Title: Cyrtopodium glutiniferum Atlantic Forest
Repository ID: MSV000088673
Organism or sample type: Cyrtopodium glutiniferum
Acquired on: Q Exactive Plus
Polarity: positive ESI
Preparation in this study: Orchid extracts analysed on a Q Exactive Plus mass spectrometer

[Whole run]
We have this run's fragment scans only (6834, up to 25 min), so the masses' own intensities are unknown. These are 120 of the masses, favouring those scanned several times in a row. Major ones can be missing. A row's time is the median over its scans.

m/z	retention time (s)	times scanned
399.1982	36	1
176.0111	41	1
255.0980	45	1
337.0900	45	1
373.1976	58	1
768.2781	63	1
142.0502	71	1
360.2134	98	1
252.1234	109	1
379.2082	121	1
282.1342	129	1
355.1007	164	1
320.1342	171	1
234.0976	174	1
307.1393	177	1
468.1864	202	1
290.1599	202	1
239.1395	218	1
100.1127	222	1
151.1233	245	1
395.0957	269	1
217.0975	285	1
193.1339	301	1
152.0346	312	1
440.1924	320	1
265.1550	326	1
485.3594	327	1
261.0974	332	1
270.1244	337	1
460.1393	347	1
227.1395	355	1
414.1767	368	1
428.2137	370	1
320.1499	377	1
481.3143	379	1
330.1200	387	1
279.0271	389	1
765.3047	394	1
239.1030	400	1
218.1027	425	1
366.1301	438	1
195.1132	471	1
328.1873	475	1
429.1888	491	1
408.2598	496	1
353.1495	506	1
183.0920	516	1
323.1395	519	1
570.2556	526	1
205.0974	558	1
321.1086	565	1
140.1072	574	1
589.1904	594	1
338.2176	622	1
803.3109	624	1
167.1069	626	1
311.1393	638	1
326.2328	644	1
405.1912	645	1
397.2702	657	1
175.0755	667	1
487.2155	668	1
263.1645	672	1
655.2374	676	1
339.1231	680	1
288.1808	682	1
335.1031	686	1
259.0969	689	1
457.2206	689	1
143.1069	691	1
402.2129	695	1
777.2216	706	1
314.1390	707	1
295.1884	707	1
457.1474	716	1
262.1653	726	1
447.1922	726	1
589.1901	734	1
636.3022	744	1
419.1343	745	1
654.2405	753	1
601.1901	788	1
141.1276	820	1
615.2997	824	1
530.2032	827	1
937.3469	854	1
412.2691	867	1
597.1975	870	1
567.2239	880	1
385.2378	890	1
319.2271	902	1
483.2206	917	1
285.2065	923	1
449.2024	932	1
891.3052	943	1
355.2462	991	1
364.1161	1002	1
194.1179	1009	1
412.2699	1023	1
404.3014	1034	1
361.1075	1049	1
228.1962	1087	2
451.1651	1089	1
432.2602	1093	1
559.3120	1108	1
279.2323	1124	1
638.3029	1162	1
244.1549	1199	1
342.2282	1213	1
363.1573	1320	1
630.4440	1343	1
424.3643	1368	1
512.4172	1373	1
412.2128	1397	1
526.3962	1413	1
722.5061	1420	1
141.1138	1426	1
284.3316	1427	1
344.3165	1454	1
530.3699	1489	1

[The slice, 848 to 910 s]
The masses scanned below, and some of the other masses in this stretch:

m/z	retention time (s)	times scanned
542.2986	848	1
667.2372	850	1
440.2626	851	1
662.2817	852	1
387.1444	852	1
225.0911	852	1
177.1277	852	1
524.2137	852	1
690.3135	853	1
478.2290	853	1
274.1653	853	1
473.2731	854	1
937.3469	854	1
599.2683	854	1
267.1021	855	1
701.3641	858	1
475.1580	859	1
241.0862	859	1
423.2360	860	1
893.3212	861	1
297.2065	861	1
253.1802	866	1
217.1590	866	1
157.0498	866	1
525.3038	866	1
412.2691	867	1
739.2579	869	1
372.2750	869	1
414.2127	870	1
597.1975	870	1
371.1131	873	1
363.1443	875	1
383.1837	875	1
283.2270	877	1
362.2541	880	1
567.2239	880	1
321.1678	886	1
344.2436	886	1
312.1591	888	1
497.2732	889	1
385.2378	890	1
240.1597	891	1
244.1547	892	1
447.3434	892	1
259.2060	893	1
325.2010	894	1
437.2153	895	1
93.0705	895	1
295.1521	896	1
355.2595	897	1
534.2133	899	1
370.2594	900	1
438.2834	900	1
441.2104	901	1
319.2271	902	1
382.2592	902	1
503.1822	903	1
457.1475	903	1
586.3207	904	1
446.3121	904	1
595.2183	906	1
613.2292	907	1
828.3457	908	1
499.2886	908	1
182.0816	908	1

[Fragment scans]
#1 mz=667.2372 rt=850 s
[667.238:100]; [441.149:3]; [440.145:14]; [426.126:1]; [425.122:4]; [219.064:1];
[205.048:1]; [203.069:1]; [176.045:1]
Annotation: Tentatively COc1cc(C(O)C(CO)Oc2c(OC)cc(C3OCC4C(c5cc(OC)c(O)c(OC)c5)OCC34)cc2OC)cc(OC)c1O or a related isomer (C33H40O13, [M+Na]+). Estimated probability 0.52. Class: Furanoid lignans.
Structure candidates for C33H40O13 [M+Na]+, most likely first:
- COc1cc(C(O)C(CO)Oc2c(OC)cc(C3OCC4C(c5cc(OC)c(O)c(OC)c5)OCC34)cc2OC)cc(OC)c1O: 19%
- COc1cc(C2OCC3C(c4cc(OC)c(OC(CO)C(O)c5ccc(OC)c(O)c5OC)c(OC)c4)OCC23)cc(OC)c1O: 13%
- other: 68%
Peak formulas, by exact mass:
- m/z 667.238 precursor
- m/z 440.145 C22H25NaO8+•
- m/z 425.122 C21H22NaO8+
- m/z 219.064 C10H12NaO4+
- m/z 205.048 C9H10NaO4+
- m/z 203.069 C10H12NaO3+

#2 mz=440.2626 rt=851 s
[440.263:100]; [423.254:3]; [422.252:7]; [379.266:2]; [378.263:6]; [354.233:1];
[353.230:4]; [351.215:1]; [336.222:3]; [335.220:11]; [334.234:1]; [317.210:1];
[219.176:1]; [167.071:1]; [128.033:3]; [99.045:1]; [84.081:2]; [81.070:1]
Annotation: Likely formula C21H39NO7 ([M+Na]+, ion C21H39NNaO7+). Estimated probability 0.99.
Peak formulas, by exact mass:
- m/z 440.263 precursor
- m/z 422.252 C21H37NNaO6+
- m/z 378.263 C20H37NNaO4+
- m/z 351.215 C18H32NaO5+
- m/z 335.220 C18H32NaO4+
- m/z 317.210 C18H30NaO3+
- m/z 219.176 C15H23O+
- m/z 167.071 C9H11O3+
- m/z 128.033 C3H7NNaO3+
- m/z 99.045 C5H7O2+
- m/z 84.081 C5H10N+
- m/z 81.070 C6H9+

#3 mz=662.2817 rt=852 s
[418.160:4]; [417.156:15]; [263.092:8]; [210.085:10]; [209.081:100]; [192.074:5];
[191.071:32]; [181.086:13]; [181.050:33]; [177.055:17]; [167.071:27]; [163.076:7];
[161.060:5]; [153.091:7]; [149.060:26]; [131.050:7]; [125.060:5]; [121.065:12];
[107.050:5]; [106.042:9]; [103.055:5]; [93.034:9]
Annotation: Comes out with scan 1, and together they fit one molecule, C33H40O13, as [M+Na]+ there and [M+NH4]+ here. That would make the ion C33H44NO13+.
Peak formulas, by exact mass:
- m/z 417.156 C22H25O8+
- m/z 263.092 C14H15O5+
- m/z 209.081 C11H13O4+
- m/z 191.071 C11H11O3+
- m/z 181.086 C10H13O3+
- m/z 181.050 C9H9O4+
- m/z 177.055 C10H9O3+
- m/z 167.071 C9H11O3+
- m/z 163.076 C10H11O2+
- m/z 161.060 C10H9O2+
- m/z 153.091 C9H13O2+
- m/z 149.060 C9H9O2+
- m/z 131.050 C9H7O+
- m/z 125.060 C7H9O2+
- m/z 121.065 C8H9O+
- m/z 107.050 C7H7O+
- m/z 103.055 C8H7+
- m/z 93.034 C6H5O+

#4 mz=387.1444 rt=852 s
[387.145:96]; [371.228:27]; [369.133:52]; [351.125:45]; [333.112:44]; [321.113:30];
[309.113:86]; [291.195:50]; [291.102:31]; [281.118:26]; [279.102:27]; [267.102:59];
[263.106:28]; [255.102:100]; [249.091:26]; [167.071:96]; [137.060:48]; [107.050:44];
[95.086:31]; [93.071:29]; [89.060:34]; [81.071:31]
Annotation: Composition C21H23O7+; not identified further. Estimated probability 0.97.
Peak formulas, by exact mass:
- m/z 387.145 precursor
- m/z 351.125 C21H19O5+
- m/z 321.113 C20H17O4+
- m/z 309.113 C19H17O4+
- m/z 281.118 C18H17O3+
- m/z 279.102 C18H15O3+
- m/z 267.102 C17H15O3+
- m/z 255.102 C16H15O3+
- m/z 167.071 C9H11O3+
- m/z 137.060 C8H9O2+
- m/z 107.050 C7H7O+
- m/z 95.086 C7H11+
- m/z 93.071 C7H9+
- m/z 89.060 C4H9O2+
- m/z 81.071 C6H9+

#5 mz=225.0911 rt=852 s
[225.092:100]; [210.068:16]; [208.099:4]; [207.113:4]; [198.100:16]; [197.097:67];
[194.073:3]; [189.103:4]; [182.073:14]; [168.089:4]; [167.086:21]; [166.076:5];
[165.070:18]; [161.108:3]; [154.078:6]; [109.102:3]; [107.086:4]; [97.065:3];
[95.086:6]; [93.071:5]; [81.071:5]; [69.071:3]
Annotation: Composition C15H13O2+; not identified further. Estimated probability 1.00.
Peak formulas, by exact mass:
- m/z 225.092 precursor
- m/z 210.068 C14H10O2+•
- m/z 197.097 C14H13O+
- m/z 182.073 C13H10O+•
- m/z 167.086 C13H11+
- m/z 165.070 C13H9+
- m/z 93.071 C7H9+

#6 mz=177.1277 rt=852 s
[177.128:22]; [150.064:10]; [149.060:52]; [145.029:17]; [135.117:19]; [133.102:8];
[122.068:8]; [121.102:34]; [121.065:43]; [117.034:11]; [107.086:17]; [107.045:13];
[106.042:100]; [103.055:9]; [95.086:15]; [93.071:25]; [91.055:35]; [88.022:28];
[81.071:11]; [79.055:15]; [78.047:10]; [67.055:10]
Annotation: Composition C12H17O+; not identified further. Estimated probability 1.00.
Peak formulas, by exact mass:
- m/z 177.128 precursor
- m/z 135.117 C10H15+
- m/z 133.102 C10H13+
- m/z 121.102 C9H13+
- m/z 121.065 C8H9O+
- m/z 107.086 C8H11+
- m/z 106.042 C7H6O+•
- m/z 103.055 C8H7+
- m/z 95.086 C7H11+
- m/z 93.071 C7H9+
- m/z 91.055 C7H7+
- m/z 81.071 C6H9+
- m/z 79.055 C6H7+
- m/z 67.055 C5H7+

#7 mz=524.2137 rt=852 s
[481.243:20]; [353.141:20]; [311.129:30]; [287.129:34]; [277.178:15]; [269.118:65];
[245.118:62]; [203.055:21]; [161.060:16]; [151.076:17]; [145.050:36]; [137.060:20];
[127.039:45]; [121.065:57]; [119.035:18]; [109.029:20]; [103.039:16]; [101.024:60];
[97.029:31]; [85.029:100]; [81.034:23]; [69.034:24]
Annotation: Likely formula C25H30O11 ([M+NH4]+, ion C25H34NO11+). Estimated probability 0.99.
Structure candidates for C25H30O11 [M+NH4]+, most likely first:
- COC(=O)CC(=O)OCC1OC(Oc2cc(CCc3cccc(O)c3)cc(OC)c2)C(O)C(O)C1O (in silico): 14%
- other: 86%
Peak formulas, by exact mass:
- m/z 311.129 C19H19O4+
- m/z 287.129 C17H19O4+
- m/z 269.118 C17H17O3+
- m/z 245.118 C15H17O3+
- m/z 203.055 C8H11O6+
- m/z 161.060 C10H9O2+
- m/z 151.076 C9H11O2+
- m/z 145.050 C6H9O4+
- m/z 137.060 C8H9O2+
- m/z 127.039 C6H7O3+
- m/z 121.065 C8H9O+
- m/z 119.035 C4H7O4+
- m/z 109.029 C6H5O2+
- m/z 103.039 C4H7O3+
- m/z 101.024 C4H5O3+
- m/z 97.029 C5H5O2+
- m/z 85.029 C4H5O2+
- m/z 81.034 C5H5O+
- m/z 69.034 C4H5O+

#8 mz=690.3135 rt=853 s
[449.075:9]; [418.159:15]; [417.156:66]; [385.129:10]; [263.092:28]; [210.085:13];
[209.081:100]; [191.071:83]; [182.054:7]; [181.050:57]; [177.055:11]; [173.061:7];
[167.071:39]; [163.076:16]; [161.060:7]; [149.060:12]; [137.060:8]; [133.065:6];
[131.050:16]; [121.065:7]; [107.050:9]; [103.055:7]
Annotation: Likely formula C35H44O13 ([M+NH4]+, ion C35H48NO13+). Estimated probability 0.99.
Peak formulas, by exact mass:
- m/z 449.075 C20H17O12+
- m/z 417.156 C22H25O8+
- m/z 385.129 C21H21O7+
- m/z 263.092 C14H15O5+
- m/z 209.081 C11H13O4+
- m/z 191.071 C11H11O3+
- m/z 181.050 C9H9O4+
- m/z 177.055 C10H9O3+
- m/z 173.061 C11H9O2+
- m/z 167.071 C9H11O3+
- m/z 163.076 C10H11O2+
- m/z 161.060 C10H9O2+
- m/z 149.060 C9H9O2+
- m/z 137.060 C8H9O2+
- m/z 133.065 C9H9O+
- m/z 131.050 C9H7O+
- m/z 121.065 C8H9O+
- m/z 107.050 C7H7O+
- m/z 103.055 C8H7+

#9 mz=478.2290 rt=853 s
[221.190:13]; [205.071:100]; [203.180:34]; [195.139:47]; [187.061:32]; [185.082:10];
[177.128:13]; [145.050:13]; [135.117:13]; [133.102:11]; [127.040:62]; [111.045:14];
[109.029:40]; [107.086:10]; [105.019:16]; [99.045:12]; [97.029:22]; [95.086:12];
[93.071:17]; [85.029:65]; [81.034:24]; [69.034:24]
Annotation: Likely formula C21H32O11 ([M+NH4]+, ion C21H36NO11+). Estimated probability 0.99.
Peak formulas, by exact mass:
- m/z 221.190 C15H25O+
- m/z 205.071 C8H13O6+
- m/z 203.180 C15H23+
- m/z 195.139 C12H19O2+
- m/z 187.061 C8H11O5+
- m/z 185.082 C9H13O4+
- m/z 177.128 C12H17O+
- m/z 145.050 C6H9O4+
- m/z 135.117 C10H15+
- m/z 133.102 C10H13+
- m/z 127.040 C6H7O3+
- m/z 111.045 C6H7O2+
- m/z 109.029 C6H5O2+
- m/z 107.086 C8H11+
- m/z 105.019 C3H5O4+
- m/z 99.045 C5H7O2+
- m/z 97.029 C5H5O2+
- m/z 95.086 C7H11+
- m/z 93.071 C7H9+
- m/z 85.029 C4H5O2+
- m/z 81.034 C5H5O+
- m/z 69.034 C4H5O+

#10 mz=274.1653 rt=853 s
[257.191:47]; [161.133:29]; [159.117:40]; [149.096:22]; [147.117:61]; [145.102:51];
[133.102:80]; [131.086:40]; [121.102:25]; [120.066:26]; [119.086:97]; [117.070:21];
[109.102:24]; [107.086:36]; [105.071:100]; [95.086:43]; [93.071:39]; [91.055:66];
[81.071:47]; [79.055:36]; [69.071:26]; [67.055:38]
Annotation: Best ion formula, uncertain: C13H24NO5+. Estimated probability 0.79.
Peak formulas, by exact mass:
- m/z 161.133 C12H17+
- m/z 159.117 C12H15+
- m/z 149.096 C10H13O+
- m/z 147.117 C11H15+
- m/z 145.102 C11H13+
- m/z 133.102 C10H13+
- m/z 131.086 C10H11+
- m/z 121.102 C9H13+
- m/z 120.066 C4H10NO3+
- m/z 119.086 C9H11+
- m/z 117.070 C9H9+
- m/z 109.102 C8H13+
- m/z 107.086 C8H11+
- m/z 105.071 C8H9+
- m/z 95.086 C7H11+
- m/z 93.071 C7H9+
- m/z 91.055 C7H7+
- m/z 81.071 C6H9+
- m/z 79.055 C6H7+
- m/z 69.071 C5H9+
- m/z 67.055 C5H7+

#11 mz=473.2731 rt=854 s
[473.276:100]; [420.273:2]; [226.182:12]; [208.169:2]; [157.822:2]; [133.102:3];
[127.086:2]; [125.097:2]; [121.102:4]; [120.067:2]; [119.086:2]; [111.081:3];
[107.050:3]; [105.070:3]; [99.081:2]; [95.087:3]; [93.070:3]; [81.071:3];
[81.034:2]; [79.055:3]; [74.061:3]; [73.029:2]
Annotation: By mass alone: 133.102 C10H13+, 125.097 C8H13O+, 121.102 C9H13+, 120.067 C4H10NO3+, 119.086 C9H11+, 111.081 C7H11O+, 105.070 C8H9+, 99.081 C6H11O+, 93.070 C7H9+, 81.071 C6H9+, 81.034 C5H5O+, 79.055 C6H7+. No formula scored well. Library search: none.

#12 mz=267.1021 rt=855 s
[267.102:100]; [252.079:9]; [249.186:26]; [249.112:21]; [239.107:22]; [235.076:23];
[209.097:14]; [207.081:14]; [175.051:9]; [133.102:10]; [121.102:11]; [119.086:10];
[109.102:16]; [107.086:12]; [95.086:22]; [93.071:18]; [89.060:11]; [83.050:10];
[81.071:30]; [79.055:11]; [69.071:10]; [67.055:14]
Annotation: Composition C17H15O3+; not identified further. Estimated probability 1.00.
Peak formulas, by exact mass:
- m/z 267.102 precursor
- m/z 252.079 C16H12O3+•
- m/z 239.107 C16H15O2+
- m/z 235.076 C16H11O2+
- m/z 209.097 C15H13O+
- m/z 207.081 C15H11O+
- m/z 119.086 C9H11+
- m/z 93.071 C7H9+
- m/z 83.050 C5H7O+
- m/z 81.071 C6H9+
- m/z 79.055 C6H7+
- m/z 69.071 C5H9+
- m/z 67.055 C5H7+

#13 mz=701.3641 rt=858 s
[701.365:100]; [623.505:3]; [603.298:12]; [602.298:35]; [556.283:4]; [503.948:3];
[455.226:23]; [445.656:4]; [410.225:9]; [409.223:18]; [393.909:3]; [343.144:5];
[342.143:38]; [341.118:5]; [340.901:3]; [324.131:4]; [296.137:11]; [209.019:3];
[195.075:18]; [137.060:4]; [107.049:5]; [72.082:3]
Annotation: By mass alone: 107.049 C7H7O+. No formula scored well. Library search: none.

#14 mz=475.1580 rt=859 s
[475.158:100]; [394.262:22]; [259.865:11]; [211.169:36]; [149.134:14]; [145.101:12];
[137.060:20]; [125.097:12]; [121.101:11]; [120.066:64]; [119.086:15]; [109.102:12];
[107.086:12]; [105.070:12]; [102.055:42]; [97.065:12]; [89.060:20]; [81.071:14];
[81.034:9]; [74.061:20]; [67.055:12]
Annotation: By mass alone: 149.134 C11H17+, 125.097 C8H13O+, 120.066 C4H10NO3+, 119.086 C9H11+, 109.102 C8H13+, 107.086 C8H11+, 105.070 C8H9+, 102.055 C4H8NO2+, 97.065 C6H9O+, 89.060 C4H9O2+, 81.071 C6H9+, 74.061 C3H8NO+, 67.055 C5H7+. No formula scored well. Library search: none.

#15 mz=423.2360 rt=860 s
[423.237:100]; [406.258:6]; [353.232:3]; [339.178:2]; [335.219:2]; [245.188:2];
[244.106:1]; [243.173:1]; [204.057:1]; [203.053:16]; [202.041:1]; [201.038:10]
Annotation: Likely formula C21H36O7 ([M+Na]+, ion C21H36NaO7+). Estimated probability 0.95.
Peak formulas, by exact mass:
- m/z 423.237 precursor
- m/z 353.232 C18H34NaO5+
- m/z 245.188 C15H26NaO+
- m/z 243.173 C15H24NaO+
- m/z 203.053 C6H12NaO6+
- m/z 201.038 C6H10NaO6+

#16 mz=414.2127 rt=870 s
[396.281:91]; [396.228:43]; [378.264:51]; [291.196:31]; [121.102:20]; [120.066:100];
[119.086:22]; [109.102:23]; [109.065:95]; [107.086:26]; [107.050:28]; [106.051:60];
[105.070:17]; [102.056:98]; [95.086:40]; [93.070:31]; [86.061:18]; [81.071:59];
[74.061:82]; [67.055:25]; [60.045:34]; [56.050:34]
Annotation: Ranked ion formulas (unconfirmed): C20H32NO8+ 0.56. Assuming C20H32NO8+: assigned product ions: 121.102 C9H13+, 119.086 C9H11+, 109.102 C8H13+, 109.065 C7H9O+, 107.086 C8H11+, 107.050 C7H7O+, 105.070 C8H9+, 95.086 C7H11+, 93.070 C7H9+, 81.071 C6H9+, 67.055 C5H7+. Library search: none.

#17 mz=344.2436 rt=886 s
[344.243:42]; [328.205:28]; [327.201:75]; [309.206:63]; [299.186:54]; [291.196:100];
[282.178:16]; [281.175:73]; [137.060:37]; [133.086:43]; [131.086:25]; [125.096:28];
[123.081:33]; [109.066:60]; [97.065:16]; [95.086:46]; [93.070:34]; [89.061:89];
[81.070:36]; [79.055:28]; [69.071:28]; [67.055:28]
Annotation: Likely formula C18H30O5 ([M+NH4]+, ion C18H34NO5+). Estimated probability 0.95.
Peak formulas, by exact mass:
- m/z 344.243 precursor
- m/z 299.186 C16H27O5+
- m/z 137.060 C8H9O2+
- m/z 131.086 C10H11+
- m/z 125.096 C8H13O+
- m/z 123.081 C8H11O+
- m/z 109.066 C7H9O+
- m/z 97.065 C6H9O+
- m/z 95.086 C7H11+
- m/z 93.070 C7H9+
- m/z 81.070 C6H9+
- m/z 79.055 C6H7+
- m/z 69.071 C5H9+
- m/z 67.055 C5H7+

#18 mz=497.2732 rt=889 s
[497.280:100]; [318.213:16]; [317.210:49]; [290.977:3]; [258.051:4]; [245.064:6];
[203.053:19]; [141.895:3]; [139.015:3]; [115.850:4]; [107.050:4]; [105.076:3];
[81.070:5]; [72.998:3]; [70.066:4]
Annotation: Mass differences fit C6H12O6 to 317.210. By mass alone: 107.050 C7H7O+, 81.070 C6H9+, 70.066 C4H8N+. No formula scored well. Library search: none.

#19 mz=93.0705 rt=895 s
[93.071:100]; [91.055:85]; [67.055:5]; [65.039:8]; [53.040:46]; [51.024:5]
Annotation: Composition C7H9+; not identified further.

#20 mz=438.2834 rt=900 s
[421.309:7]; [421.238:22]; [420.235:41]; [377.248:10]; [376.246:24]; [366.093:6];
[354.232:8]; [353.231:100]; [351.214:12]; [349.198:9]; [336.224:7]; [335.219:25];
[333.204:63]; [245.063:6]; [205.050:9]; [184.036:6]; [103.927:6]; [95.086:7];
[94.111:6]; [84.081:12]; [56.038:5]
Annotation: By mass alone: 95.086 C7H11+, 84.081 C5H10N+. No formula scored well. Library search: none.

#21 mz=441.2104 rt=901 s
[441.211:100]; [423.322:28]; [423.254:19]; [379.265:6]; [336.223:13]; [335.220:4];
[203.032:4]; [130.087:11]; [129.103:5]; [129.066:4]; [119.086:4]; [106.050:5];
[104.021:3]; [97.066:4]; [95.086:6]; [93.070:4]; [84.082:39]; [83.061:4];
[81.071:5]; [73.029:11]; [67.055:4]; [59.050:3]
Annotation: By mass alone: 130.087 C6H12NO2+, 129.103 C6H13N2O+, 129.066 C5H9N2O2+, 119.086 C9H11+, 106.050 C3H8NO3+, 95.086 C7H11+, 93.070 C7H9+, 84.082 C5H10N+, 83.061 C4H7N2+, 81.071 C6H9+, 73.029 C3H5O2+, 67.055 C5H7+, 59.050 C3H7O+. No formula scored well. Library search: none.

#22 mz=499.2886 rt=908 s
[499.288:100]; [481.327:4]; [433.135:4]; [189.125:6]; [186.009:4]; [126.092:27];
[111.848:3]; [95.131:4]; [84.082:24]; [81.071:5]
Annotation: By mass alone: 126.092 C7H12NO+, 84.082 C5H10N+, 81.071 C6H9+. No formula scored well. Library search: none.

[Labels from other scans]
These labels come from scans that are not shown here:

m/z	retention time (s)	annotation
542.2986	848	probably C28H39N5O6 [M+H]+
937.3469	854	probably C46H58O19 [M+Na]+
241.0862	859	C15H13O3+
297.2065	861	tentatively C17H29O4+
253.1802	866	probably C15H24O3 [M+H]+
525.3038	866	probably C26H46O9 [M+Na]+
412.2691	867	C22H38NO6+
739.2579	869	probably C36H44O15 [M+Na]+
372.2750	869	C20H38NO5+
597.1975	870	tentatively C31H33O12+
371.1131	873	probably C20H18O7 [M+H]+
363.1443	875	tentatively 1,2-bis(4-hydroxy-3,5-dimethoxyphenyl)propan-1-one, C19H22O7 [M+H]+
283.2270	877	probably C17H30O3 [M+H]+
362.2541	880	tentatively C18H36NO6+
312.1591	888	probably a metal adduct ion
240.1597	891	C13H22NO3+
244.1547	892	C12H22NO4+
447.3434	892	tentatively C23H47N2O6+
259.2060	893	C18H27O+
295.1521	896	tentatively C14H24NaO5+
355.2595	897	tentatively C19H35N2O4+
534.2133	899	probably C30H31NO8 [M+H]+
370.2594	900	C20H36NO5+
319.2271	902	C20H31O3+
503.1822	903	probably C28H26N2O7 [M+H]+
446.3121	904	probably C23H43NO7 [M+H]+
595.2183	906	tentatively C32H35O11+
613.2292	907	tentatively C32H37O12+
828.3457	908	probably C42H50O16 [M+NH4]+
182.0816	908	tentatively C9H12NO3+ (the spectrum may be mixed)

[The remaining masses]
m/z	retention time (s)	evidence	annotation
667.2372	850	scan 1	tentatively COc1cc(C(O)C(CO)Oc2c(OC)cc(C3OCC4C(c5cc(OC)c(O)c(OC)c5)OCC34)cc2OC)cc(OC)c1O or an isomer, C33H40O13 [M+Na]+
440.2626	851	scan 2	probably C21H39NO7 [M+Na]+
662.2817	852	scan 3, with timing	probably [M+NH4]+ of the molecule that gives 667.2372 (C33H40O13)
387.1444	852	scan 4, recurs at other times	C21H23O7+ (perhaps background, or a peak's tail)
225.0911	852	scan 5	C15H13O2+
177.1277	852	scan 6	C12H17O+
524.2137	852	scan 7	probably C25H30O11 [M+NH4]+
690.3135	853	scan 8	probably C35H44O13 [M+NH4]+
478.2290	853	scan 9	probably C21H32O11 [M+NH4]+
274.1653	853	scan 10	tentatively C13H24NO5+
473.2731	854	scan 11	not assigned
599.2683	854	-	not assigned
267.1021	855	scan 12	C17H15O3+
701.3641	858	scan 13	not assigned
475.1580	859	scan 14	not assigned
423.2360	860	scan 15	probably C21H36O7 [M+Na]+
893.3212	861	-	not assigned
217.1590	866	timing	probably [M+H-2H2O]+ of the molecule that gives 253.1802 (C15H24O3)
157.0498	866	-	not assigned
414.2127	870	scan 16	not assigned
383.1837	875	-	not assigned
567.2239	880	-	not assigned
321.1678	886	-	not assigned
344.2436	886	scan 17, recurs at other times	probably C18H30O5 [M+NH4]+ (perhaps background, or a peak's tail)
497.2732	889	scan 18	not assigned
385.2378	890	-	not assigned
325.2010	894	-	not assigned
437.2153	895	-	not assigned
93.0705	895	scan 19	probably C7H9+
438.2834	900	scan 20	not assigned
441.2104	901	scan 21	not assigned
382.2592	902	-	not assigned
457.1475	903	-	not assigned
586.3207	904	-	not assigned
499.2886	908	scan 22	not assigned

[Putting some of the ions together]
- At 850 s, 2 masses probably come from one molecule, tentatively COc1cc(C(O)C(CO)Oc2c(OC)cc(C3OCC4C(c5cc(OC)c(O)c(OC)c5)OCC34)cc2OC)cc(OC)c1O or an isomer (C33H40O13): 667.2372 [M+Na]+ and 662.2817 [M+NH4]+.
- At 866 s, 2 masses probably come from one molecule, C15H24O3: 253.1802 [M+H]+ and 217.1590 [M+H-2H2O]+.